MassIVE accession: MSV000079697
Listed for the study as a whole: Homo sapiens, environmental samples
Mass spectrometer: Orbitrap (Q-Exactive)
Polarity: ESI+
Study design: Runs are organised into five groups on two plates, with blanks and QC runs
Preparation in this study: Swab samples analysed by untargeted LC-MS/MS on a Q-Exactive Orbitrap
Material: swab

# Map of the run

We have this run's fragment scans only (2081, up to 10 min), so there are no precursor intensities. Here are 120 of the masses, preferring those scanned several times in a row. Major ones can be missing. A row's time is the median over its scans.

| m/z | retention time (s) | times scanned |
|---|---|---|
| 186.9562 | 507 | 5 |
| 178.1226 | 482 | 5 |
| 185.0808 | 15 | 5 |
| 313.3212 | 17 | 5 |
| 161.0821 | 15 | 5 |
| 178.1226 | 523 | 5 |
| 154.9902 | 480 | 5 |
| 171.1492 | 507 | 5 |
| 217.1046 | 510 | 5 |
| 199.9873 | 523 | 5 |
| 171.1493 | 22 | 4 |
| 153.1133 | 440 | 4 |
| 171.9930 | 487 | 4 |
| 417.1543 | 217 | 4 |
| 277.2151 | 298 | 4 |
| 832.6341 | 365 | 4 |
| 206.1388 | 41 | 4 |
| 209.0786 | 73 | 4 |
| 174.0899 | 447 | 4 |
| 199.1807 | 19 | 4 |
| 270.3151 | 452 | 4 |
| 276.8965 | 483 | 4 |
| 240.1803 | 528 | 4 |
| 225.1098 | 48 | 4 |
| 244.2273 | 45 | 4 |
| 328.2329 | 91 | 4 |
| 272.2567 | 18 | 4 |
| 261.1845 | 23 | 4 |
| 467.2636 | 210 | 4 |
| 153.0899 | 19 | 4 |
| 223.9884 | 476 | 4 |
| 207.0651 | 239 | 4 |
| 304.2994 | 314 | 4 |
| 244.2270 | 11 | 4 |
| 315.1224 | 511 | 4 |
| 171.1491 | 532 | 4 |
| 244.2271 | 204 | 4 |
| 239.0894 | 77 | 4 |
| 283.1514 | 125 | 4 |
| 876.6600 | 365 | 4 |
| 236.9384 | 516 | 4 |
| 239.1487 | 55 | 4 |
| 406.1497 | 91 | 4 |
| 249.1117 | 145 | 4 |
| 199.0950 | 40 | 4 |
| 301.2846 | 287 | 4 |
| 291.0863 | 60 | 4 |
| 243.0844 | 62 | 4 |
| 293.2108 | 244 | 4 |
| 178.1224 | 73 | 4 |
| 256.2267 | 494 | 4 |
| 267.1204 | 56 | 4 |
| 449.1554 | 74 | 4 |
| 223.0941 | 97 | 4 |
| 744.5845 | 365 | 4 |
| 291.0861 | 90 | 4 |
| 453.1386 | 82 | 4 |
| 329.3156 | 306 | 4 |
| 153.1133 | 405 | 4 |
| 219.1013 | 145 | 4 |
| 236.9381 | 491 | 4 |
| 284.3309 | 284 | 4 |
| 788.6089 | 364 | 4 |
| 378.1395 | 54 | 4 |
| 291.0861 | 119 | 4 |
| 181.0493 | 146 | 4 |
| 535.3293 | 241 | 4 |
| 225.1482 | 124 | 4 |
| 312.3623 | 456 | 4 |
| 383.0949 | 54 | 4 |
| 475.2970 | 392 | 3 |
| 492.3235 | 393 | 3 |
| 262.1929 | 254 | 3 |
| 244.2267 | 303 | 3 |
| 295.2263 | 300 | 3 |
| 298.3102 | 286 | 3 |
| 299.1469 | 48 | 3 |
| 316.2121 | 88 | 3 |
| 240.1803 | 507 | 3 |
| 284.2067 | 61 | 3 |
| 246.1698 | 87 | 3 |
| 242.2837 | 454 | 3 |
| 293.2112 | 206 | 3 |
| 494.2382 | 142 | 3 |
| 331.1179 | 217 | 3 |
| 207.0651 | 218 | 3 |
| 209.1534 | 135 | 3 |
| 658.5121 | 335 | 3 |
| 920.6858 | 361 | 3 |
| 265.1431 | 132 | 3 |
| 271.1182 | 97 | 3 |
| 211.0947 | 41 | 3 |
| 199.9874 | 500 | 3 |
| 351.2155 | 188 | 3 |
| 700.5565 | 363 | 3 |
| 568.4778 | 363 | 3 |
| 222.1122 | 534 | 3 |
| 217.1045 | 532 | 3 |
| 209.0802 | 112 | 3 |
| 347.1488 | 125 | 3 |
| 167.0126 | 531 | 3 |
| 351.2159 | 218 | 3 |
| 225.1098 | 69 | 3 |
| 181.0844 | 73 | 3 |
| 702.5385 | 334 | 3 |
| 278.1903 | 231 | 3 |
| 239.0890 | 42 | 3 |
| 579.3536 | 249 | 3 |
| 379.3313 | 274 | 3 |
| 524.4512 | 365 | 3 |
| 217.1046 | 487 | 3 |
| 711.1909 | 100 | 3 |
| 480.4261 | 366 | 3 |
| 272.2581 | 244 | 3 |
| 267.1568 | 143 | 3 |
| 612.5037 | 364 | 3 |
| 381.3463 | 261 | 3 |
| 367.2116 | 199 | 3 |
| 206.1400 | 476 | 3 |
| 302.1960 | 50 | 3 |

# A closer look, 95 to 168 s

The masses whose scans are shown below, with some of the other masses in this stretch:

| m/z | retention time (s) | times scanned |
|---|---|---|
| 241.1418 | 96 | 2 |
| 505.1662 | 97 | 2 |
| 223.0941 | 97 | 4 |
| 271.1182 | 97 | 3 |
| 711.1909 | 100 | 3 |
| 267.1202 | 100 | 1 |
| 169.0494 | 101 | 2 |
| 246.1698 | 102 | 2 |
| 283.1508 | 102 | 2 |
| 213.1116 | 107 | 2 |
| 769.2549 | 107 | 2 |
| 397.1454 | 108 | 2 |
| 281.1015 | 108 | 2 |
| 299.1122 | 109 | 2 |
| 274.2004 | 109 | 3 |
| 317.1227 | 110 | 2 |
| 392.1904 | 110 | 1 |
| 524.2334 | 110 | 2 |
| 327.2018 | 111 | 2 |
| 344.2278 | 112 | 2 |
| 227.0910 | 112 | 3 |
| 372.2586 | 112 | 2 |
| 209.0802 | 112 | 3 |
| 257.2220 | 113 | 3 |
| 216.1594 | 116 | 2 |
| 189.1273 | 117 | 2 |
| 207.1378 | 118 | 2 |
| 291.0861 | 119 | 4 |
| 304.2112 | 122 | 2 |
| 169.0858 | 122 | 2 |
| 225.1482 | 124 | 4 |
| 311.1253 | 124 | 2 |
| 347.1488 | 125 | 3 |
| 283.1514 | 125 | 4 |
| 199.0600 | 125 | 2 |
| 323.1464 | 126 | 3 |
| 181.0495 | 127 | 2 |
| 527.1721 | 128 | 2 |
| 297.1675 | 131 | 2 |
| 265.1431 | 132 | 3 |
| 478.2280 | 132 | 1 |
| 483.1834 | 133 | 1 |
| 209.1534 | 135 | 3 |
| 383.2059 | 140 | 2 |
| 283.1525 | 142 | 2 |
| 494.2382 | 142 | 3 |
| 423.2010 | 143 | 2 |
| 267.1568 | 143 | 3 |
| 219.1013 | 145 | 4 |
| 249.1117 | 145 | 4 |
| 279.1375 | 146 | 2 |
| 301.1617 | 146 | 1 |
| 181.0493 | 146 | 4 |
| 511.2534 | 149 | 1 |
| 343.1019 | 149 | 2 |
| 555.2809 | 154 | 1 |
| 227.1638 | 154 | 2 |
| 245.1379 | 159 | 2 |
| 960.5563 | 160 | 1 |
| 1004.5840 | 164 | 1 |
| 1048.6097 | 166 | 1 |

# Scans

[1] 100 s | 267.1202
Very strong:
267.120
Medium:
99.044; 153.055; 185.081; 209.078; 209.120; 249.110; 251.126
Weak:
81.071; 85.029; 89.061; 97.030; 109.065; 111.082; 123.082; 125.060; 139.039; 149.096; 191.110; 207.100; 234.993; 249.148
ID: Best ion formula, uncertain: C12H20NaO5+.

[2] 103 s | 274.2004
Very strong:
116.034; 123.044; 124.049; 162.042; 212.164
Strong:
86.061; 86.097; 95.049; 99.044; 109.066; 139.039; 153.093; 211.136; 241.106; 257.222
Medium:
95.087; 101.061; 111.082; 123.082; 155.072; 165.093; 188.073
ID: Best ion formula, uncertain: C14H28NO4+. A better scan would help confirm this.

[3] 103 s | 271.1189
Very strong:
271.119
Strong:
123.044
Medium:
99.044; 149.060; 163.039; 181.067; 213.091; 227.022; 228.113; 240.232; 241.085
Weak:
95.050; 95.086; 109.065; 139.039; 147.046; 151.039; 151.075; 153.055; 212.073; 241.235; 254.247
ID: Losses from the precursor: HNCO to 228.113. By mass alone: 139.039 C7H7O3+, 123.044 C7H7O2+, 109.065 C7H9O+, 99.044 C5H7O2+, 95.050 C6H7O+. Formula: undetermined. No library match.

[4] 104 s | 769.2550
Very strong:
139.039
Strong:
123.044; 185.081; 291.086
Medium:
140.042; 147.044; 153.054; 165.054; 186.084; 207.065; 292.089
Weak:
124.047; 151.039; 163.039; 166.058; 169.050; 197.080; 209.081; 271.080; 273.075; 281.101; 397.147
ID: Best ion formula, uncertain: C35H45O19+. Confidence 0.67.
Annotated peaks: 123.044 = C7H7O2+; 139.039 = C7H7O3+; 147.044 = C9H7O2+; 151.039 = C8H7O3+; 153.054 = C8H9O3+; 165.054 = C9H9O3+; 185.081 = C9H13O4+; 207.065 = C11H11O4+; 291.086 = C15H15O6+

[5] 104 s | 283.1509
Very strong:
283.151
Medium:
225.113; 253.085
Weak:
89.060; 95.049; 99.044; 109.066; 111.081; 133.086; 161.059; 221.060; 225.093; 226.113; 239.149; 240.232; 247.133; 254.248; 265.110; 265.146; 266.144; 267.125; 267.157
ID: Best ion formula, uncertain: C13H24NaO5+.

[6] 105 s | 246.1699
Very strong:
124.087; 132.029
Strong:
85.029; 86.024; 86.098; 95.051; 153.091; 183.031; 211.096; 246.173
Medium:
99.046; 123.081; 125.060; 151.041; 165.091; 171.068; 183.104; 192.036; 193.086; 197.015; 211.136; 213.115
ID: Best ion formula, uncertain: C12H24NO4+.

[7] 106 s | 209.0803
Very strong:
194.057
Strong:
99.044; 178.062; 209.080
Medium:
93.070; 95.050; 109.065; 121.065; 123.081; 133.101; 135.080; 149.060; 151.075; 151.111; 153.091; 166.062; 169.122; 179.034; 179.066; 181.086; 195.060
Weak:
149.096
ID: C11H13O4+; most likely C11H12O4 as [M+H]+. No structure assigned. Confidence 0.82.
Structure candidates for C11H12O4 [M+H]+, most likely first: 4,6,7-trimethoxy-1-benzofuran, COc1cc(OC)c2ccoc2c1OC: 21%; 4,5,7-trimethoxy-2-benzofuran, COc1cc(OC)c2cocc2c1OC: 4%; 4,5,6-trimethoxy-1-benzofuran, COc1cc2occc2c(OC)c1OC: 4%; other: 71%
Annotated peaks: 93.070 = C7H9+; 95.050 = C6H7O+; 99.044 = C5H7O2+; 109.065 = C7H9O+; 121.065 = C8H9O+; 123.081 = C8H11O+; 135.080 = C9H11O+; 149.060 = C9H9O2+; 151.075 = C9H11O2+; 153.091 = C9H13O2+; 166.062 = C9H10O3+•; 178.062 = C10H10O3+•; 179.034 = C9H7O4+; 181.086 = C10H13O3+; 194.057 = C10H10O4+•; 209.080 = C11H13O4+ precursor

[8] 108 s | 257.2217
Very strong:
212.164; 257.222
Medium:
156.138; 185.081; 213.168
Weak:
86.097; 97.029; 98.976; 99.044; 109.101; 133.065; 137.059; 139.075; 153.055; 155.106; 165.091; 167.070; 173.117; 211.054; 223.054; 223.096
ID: Losses from the precursor: C2H7N to 212.164. By mass alone: 156.138 C9H18NO+. Tentative formulas, best first: C14H29N2O2+, score 0.26. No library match.

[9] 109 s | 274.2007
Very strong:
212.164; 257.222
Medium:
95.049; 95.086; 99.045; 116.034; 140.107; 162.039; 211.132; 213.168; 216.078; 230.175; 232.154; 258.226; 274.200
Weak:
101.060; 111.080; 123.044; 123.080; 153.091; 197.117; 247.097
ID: Best ion formula, uncertain: C14H28NO4+. A better scan would help confirm this. Confidence 0.81.
Annotated peaks: 95.049 = C6H7O+; 95.086 = C7H11+; 99.045 = C5H7O2+; 101.060 = C5H9O2+; 111.080 = C7H11O+; 116.034 = C4H6NO3+; 123.080 = C8H11O+; 140.107 = C8H14NO+; 197.117 = C11H17O3+; 212.164 = C12H22NO2+; 230.175 = C12H24NO3+; 232.154 = C11H22NO4+; 274.200 = C14H28NO4+ precursor

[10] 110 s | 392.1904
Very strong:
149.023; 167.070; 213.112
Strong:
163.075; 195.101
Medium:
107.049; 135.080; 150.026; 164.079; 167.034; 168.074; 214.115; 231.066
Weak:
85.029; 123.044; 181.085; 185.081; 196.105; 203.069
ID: [M+NH4]+ of C17H26O9; a weak lead is Dihydrosyringin, COc1cc(CCCO)cc(OC)c1OC1OC(CO)C(O)C(O)C1O or something close to it. Confidence 0.62. Class: Organooxygen compounds.
Annotated peaks: 85.029 = C4H5O2+; 107.049 = C7H7O+; 135.080 = C9H11O+; 149.023 = C8H5O3+; 163.075 = C10H11O2+; 167.034 = C8H7O4+; 167.070 = C9H11O3+; 195.101 = C11H15O3+; 213.112 = C11H17O4+

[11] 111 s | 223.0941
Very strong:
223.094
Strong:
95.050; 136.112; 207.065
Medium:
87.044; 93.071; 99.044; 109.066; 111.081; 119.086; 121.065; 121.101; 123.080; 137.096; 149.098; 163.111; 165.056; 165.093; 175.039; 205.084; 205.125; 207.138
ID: Best ion formula, uncertain: C10H16NaO4+.

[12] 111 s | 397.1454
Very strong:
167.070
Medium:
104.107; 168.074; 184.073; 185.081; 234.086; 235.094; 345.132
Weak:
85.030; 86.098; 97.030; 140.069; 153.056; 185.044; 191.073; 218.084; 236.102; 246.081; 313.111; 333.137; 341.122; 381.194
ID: Elutes with scan 10, and together they fit one molecule, C17H26O9, as [M+NH4]+ there and [M+Na]+ here. Without that clue: Losses from the precursor: C6H10O5 to 235.094. By mass alone: 104.107 C5H14NO+. Formula: undetermined. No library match.

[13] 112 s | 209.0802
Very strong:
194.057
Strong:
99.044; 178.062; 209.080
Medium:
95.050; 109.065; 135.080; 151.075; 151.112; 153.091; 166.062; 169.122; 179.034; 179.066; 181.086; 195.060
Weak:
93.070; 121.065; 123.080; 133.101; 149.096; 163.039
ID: C11H13O4+; most likely C11H12O4 as [M+H]+. No structure assigned. Confidence 0.82.
Structure candidates for C11H12O4 [M+H]+, most likely first: 4,6,7-trimethoxy-1-benzofuran, COc1cc(OC)c2ccoc2c1OC: 21%; 4,5,7-trimethoxy-2-benzofuran, COc1cc(OC)c2cocc2c1OC: 4%; 4,5,6-trimethoxy-1-benzofuran, COc1cc2occc2c(OC)c1OC: 4%; other: 71%
Annotated peaks: 93.070 = C7H9+; 95.050 = C6H7O+; 99.044 = C5H7O2+; 109.065 = C7H9O+; 123.080 = C8H11O+; 135.080 = C9H11O+; 151.075 = C9H11O2+; 153.091 = C9H13O2+; 166.062 = C9H10O3+•; 178.062 = C10H10O3+•; 179.034 = C9H7O4+; 181.086 = C10H13O3+; 194.057 = C10H10O4+•; 209.080 = C11H13O4+ precursor

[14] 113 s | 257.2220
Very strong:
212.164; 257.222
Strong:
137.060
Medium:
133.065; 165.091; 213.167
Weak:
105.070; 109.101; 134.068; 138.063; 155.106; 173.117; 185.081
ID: Losses from the precursor: C2H7N to 212.164. Tentative formulas, best first: C14H29N2O2+, score 0.62. If C14H29N2O2+: assigned product ions: 212.164 C12H22NO2+, 137.060 C8H9O2+, 133.065 C9H9O+, 105.070 C8H9+. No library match.

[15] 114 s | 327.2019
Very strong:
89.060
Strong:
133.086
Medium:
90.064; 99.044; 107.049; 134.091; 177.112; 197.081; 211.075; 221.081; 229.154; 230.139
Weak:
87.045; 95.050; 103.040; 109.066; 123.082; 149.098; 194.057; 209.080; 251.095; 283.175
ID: Likely heptaethylene glycol, OCCOCCOCCOCCOCCOCCOCCO (C14H30O8, [M+H]+). Confidence 0.89. Class: Organooxygen compounds.
Structure candidates for C14H30O8 [M+H]+, most likely first: heptaethylene glycol, OCCOCCOCCOCCOCCOCCOCCO: 89%; other: 11%
Annotated peaks: 89.060 = C4H9O2+ (piece *CCOCCO); 99.044 = C5H7O2+; 107.049 = C7H7O+; 133.086 = C6H13O3+ (piece *CCOCCOCCO); 177.112 = C8H17O4+ (piece *CCOCCOCCOCCO); 283.175 = C12H27O7+

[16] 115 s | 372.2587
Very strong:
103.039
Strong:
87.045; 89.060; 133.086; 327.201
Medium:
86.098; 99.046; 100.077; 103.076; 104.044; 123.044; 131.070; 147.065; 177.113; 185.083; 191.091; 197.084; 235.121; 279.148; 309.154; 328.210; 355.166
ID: C16H38NO8+; most likely C16H34O8 as [M+NH4]+. No structure assigned. Confidence 0.80.
Structure candidates for C16H34O8 [M+NH4]+, most likely first: CCOCCOCCOCCOCCOCCOCCOCCO: 13%; other: 87%
Annotated peaks: 87.045 = C4H7O2+; 89.060 = C4H9O2+; 103.039 = C4H7O3+; 103.076 = C5H11O2+; 123.044 = C7H7O2+; 131.070 = C6H11O3+; 133.086 = C6H13O3+; 147.065 = C6H11O4+; 177.113 = C8H17O4+; 191.091 = C8H15O5+; 327.201 = C14H31O8+

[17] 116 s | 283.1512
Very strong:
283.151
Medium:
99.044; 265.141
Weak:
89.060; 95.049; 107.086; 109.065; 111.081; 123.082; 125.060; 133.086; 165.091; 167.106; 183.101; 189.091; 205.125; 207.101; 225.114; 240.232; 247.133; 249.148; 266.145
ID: C13H24NaO5+; most likely C13H24O5 as [M+Na]+. No structure assigned. A better scan would help confirm this. Confidence 0.78.
Annotated peaks: 89.060 = C4H9O2+; 95.049 = C6H7O+; 99.044 = C5H7O2+; 107.086 = C8H11+; 109.065 = C7H9O+; 111.081 = C7H11O+; 125.060 = C7H9O2+; 133.086 = C6H13O3+; 165.091 = C10H13O2+; 167.106 = C10H15O2+; 183.101 = C10H15O3+; 265.141 = C13H22NaO4+; 283.151 = C13H24NaO5+ precursor

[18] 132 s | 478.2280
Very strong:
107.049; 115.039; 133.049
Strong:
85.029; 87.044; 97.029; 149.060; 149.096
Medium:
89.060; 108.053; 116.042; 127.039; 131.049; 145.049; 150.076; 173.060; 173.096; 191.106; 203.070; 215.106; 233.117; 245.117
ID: C21H32O11, [M+NH4]+, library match (level 2). SMILES CC(CCc1ccc(O)cc1)OC1OC(COC2OCC(O)(CO)C2O)C(O)C(O)C1O Regioisomers cannot be ruled out by MS2. Belongs to Lipids and lipid-like molecules / Fatty Acyls.
Annotated peaks: 85.029 = C4H5O2+; 87.044 = C4H7O2+; 97.029 = C5H5O2+; 107.049 = C7H7O+; 115.039 = C5H7O3+; 127.039 = C6H7O3+; 131.049 = C9H7O+; 133.049 = C5H9O4+; 145.049 = C6H9O4+; 149.060 = C9H9O2+; 149.096 = C10H13O+; 150.076 = C5H12NO4+; 173.060 = C11H9O2+; 173.096 = C12H13O+; 191.106 = C12H15O2+; 203.070 = C12H11O3+; 215.106 = C14H15O2+; 233.117 = C14H17O3+; 245.117 = C15H17O3+

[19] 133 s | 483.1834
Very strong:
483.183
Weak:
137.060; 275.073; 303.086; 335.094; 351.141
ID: Appears at about the same time as scan 18, and together they fit one molecule, C21H32O11, as [M+NH4]+ there and [M+Na]+ here. The ion is then C21H32NaO11+.
Annotated peaks: 137.060 = C8H9O2+; 275.073 = C9H16NaO8+; 335.094 = C11H20NaO10+; 351.141 = C16H24NaO7+; 483.183 = C21H32NaO11+ precursor

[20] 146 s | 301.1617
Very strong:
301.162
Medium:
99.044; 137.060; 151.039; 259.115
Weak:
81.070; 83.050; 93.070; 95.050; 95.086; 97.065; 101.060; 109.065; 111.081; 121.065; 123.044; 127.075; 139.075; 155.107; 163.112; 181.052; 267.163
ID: Best ion formula, uncertain: C13H26NaO6+. This ion alone may not settle the call. Confidence 0.84.
Annotated peaks: 81.070 = C6H9+; 83.050 = C5H7O+; 93.070 = C7H9+; 95.050 = C6H7O+; 95.086 = C7H11+; 97.065 = C6H9O+; 99.044 = C5H7O2+; 101.060 = C5H9O2+; 109.065 = C7H9O+; 111.081 = C7H11O+; 121.065 = C8H9O+; 123.044 = C7H7O2+; 127.075 = C7H11O2+; 137.060 = C8H9O2+; 139.075 = C8H11O2+; 155.107 = C9H15O2+; 163.112 = C11H15O+; 259.115 = C10H20NaO6+; 301.162 = C13H26NaO6+ precursor

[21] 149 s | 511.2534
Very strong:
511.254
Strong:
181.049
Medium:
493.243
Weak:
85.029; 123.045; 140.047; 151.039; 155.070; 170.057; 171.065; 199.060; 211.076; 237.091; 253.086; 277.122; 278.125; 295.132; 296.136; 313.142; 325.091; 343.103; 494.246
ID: The ion is best explained as C26H39O10+.
Annotated peaks: 151.039 = C8H7O3+; 155.070 = C8H11O3+; 181.049 = C9H9O4+; 199.060 = C9H11O5+; 277.122 = C19H17O2+; 325.091 = C15H17O8+; 493.243 = C26H37O9+; 511.254 = C26H39O10+ precursor

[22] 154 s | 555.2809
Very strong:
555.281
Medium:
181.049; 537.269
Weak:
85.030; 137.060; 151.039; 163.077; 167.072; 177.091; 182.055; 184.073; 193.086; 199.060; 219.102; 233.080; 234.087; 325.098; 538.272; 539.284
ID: By mass alone: 151.039 C8H7O3+, 137.060 C8H9O2+. Formula: undetermined. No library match.

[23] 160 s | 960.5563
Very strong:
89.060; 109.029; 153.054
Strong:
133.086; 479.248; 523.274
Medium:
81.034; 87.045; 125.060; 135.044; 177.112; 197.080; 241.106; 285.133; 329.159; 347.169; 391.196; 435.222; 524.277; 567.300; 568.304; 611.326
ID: By mass alone: 153.054 C8H9O3+, 133.086 C6H13O3+, 125.060 C7H9O2+, 109.029 C6H5O2+, 89.060 C4H9O2+, 87.045 C4H7O2+, 81.034 C5H5O+. Formula: undetermined. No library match.

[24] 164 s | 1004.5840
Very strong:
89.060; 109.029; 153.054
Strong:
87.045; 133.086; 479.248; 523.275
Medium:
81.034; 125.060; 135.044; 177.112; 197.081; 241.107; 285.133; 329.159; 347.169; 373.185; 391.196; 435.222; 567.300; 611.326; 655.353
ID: By mass alone: 153.054 C8H9O3+, 133.086 C6H13O3+, 125.060 C7H9O2+, 109.029 C6H5O2+, 89.060 C4H9O2+, 87.045 C4H7O2+, 81.034 C5H5O+. Formula: undetermined. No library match.

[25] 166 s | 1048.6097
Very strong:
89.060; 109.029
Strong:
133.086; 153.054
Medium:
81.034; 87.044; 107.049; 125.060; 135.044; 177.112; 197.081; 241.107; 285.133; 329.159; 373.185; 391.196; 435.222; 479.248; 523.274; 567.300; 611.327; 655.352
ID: By mass alone: 153.054 C8H9O3+, 133.086 C6H13O3+, 125.060 C7H9O2+, 109.029 C6H5O2+, 107.049 C7H7O+, 89.060 C4H9O2+, 87.044 C4H7O2+, 81.034 C5H5O+. Formula: undetermined. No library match.

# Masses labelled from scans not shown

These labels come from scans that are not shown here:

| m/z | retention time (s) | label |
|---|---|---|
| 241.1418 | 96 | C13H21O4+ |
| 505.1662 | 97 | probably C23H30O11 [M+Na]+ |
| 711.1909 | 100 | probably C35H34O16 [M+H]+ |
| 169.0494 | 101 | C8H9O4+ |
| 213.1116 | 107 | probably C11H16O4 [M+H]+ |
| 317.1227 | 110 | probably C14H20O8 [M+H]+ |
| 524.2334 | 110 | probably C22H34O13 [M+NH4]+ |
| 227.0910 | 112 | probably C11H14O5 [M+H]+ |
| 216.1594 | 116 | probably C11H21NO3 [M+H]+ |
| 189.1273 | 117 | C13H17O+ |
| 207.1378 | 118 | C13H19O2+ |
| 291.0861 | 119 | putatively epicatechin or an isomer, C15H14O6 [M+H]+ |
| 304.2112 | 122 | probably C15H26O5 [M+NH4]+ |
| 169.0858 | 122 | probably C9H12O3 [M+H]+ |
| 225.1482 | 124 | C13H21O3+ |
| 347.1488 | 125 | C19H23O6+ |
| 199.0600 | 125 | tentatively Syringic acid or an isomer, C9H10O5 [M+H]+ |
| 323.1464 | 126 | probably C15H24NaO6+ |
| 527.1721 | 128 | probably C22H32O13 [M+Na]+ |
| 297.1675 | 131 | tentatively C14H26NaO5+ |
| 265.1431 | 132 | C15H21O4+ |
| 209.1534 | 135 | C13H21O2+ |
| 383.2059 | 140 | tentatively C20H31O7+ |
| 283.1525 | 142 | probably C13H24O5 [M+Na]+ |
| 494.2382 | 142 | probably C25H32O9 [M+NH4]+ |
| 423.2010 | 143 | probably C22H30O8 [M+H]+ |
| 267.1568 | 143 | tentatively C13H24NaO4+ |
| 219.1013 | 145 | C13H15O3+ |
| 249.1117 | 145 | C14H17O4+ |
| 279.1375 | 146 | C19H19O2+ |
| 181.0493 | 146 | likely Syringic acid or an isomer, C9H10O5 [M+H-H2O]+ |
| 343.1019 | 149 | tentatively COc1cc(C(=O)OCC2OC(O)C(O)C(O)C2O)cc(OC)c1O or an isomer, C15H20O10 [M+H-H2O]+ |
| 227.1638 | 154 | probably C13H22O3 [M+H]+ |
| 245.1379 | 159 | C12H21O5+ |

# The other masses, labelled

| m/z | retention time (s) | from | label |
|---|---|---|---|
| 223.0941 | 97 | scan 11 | tentatively C10H16NaO4+ |
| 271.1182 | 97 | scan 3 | no label |
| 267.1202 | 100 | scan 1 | tentatively C12H20NaO5+ |
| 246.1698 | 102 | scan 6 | tentatively C12H24NO4+ |
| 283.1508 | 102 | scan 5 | tentatively C13H24NaO5+ |
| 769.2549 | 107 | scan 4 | tentatively C35H45O19+ |
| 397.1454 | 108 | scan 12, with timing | probably [M+Na]+ of the molecule that gives 392.1904 (tentatively Dihydrosyringin or an isomer) |
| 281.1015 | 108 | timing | probably [M+H-2H2O]+ of the molecule that gives 317.1227 (C14H20O8) |
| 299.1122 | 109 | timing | probably [M+H-H2O]+ of the molecule that gives 317.1227 (C14H20O8) |
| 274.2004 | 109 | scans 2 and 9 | tentatively C14H28NO4+ |
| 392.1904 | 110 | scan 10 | tentatively Dihydrosyringin or an isomer, C17H26O9 [M+NH4]+ |
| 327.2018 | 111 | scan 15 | likely heptaethylene glycol, C14H30O8 [M+H]+, usually a lab contaminant |
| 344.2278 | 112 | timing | probably [M+NH4]+ of the molecule that gives 327.2018 (likely heptaethylene glycol), usually a lab contaminant |
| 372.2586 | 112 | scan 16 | probably C16H34O8 [M+NH4]+, in a PEG-type series, so probably a contaminant |
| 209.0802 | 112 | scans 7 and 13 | probably C11H12O4 [M+H]+ |
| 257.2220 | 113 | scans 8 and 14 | no label |
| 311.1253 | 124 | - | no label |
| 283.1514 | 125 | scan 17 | probably C13H24O5 [M+Na]+ |
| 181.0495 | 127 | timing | probably [M+H-H2O]+ of the molecule that gives 199.0600 (tentatively Syringic acid or an isomer) |
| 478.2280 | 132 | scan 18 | putatively CC(CCc1ccc(O)cc1)OC1OC(COC2OCC(O)(CO)C2O)C(O)C(O)C1O or an isomer, C21H32O11 [M+NH4]+ |
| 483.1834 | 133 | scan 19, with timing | probably [M+Na]+ of the molecule that gives 478.2280 (C21H32O11) |
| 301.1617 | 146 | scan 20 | tentatively C13H26NaO6+ |
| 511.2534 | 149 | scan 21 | C26H39O10+ |
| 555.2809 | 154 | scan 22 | no label |
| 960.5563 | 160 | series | likely a PEG-type polymer or detergent, in a series with steps of C2H4O |
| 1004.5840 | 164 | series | likely a PEG-type polymer or detergent, in a series with steps of C2H4O |
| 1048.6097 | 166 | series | likely a PEG-type polymer or detergent, in a series with steps of C2H4O |

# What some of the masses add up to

- At 110 s, 3 masses probably come from one molecule, C14H20O8: 317.1227 [M+H]+, 299.1122 [M+H-H2O]+ and 281.1015 [M+H-2H2O]+.
- At 110 s, 2 masses probably come from one molecule, tentatively Dihydrosyringin or an isomer (C17H26O9): 392.1904 [M+NH4]+ and 397.1454 [M+Na]+.
- At 111 s, 2 masses probably come from one molecule, likely heptaethylene glycol (C14H30O8), usually a lab contaminant: 327.2018 [M+H]+ and 344.2278 [M+NH4]+.
- At 125 s, 2 masses probably come from one molecule, tentatively Syringic acid or an isomer (C9H10O5): 199.0600 [M+H]+ and 181.0495 [M+H-H2O]+.
- At 132 s, 2 masses probably come from one molecule, putatively CC(CCc1ccc(O)cc1)OC1OC(COC2OCC(O)(CO)C2O)C(O)C(O)C1O or an isomer (C21H32O11): 478.2280 [M+NH4]+ and 483.1834 [M+Na]+.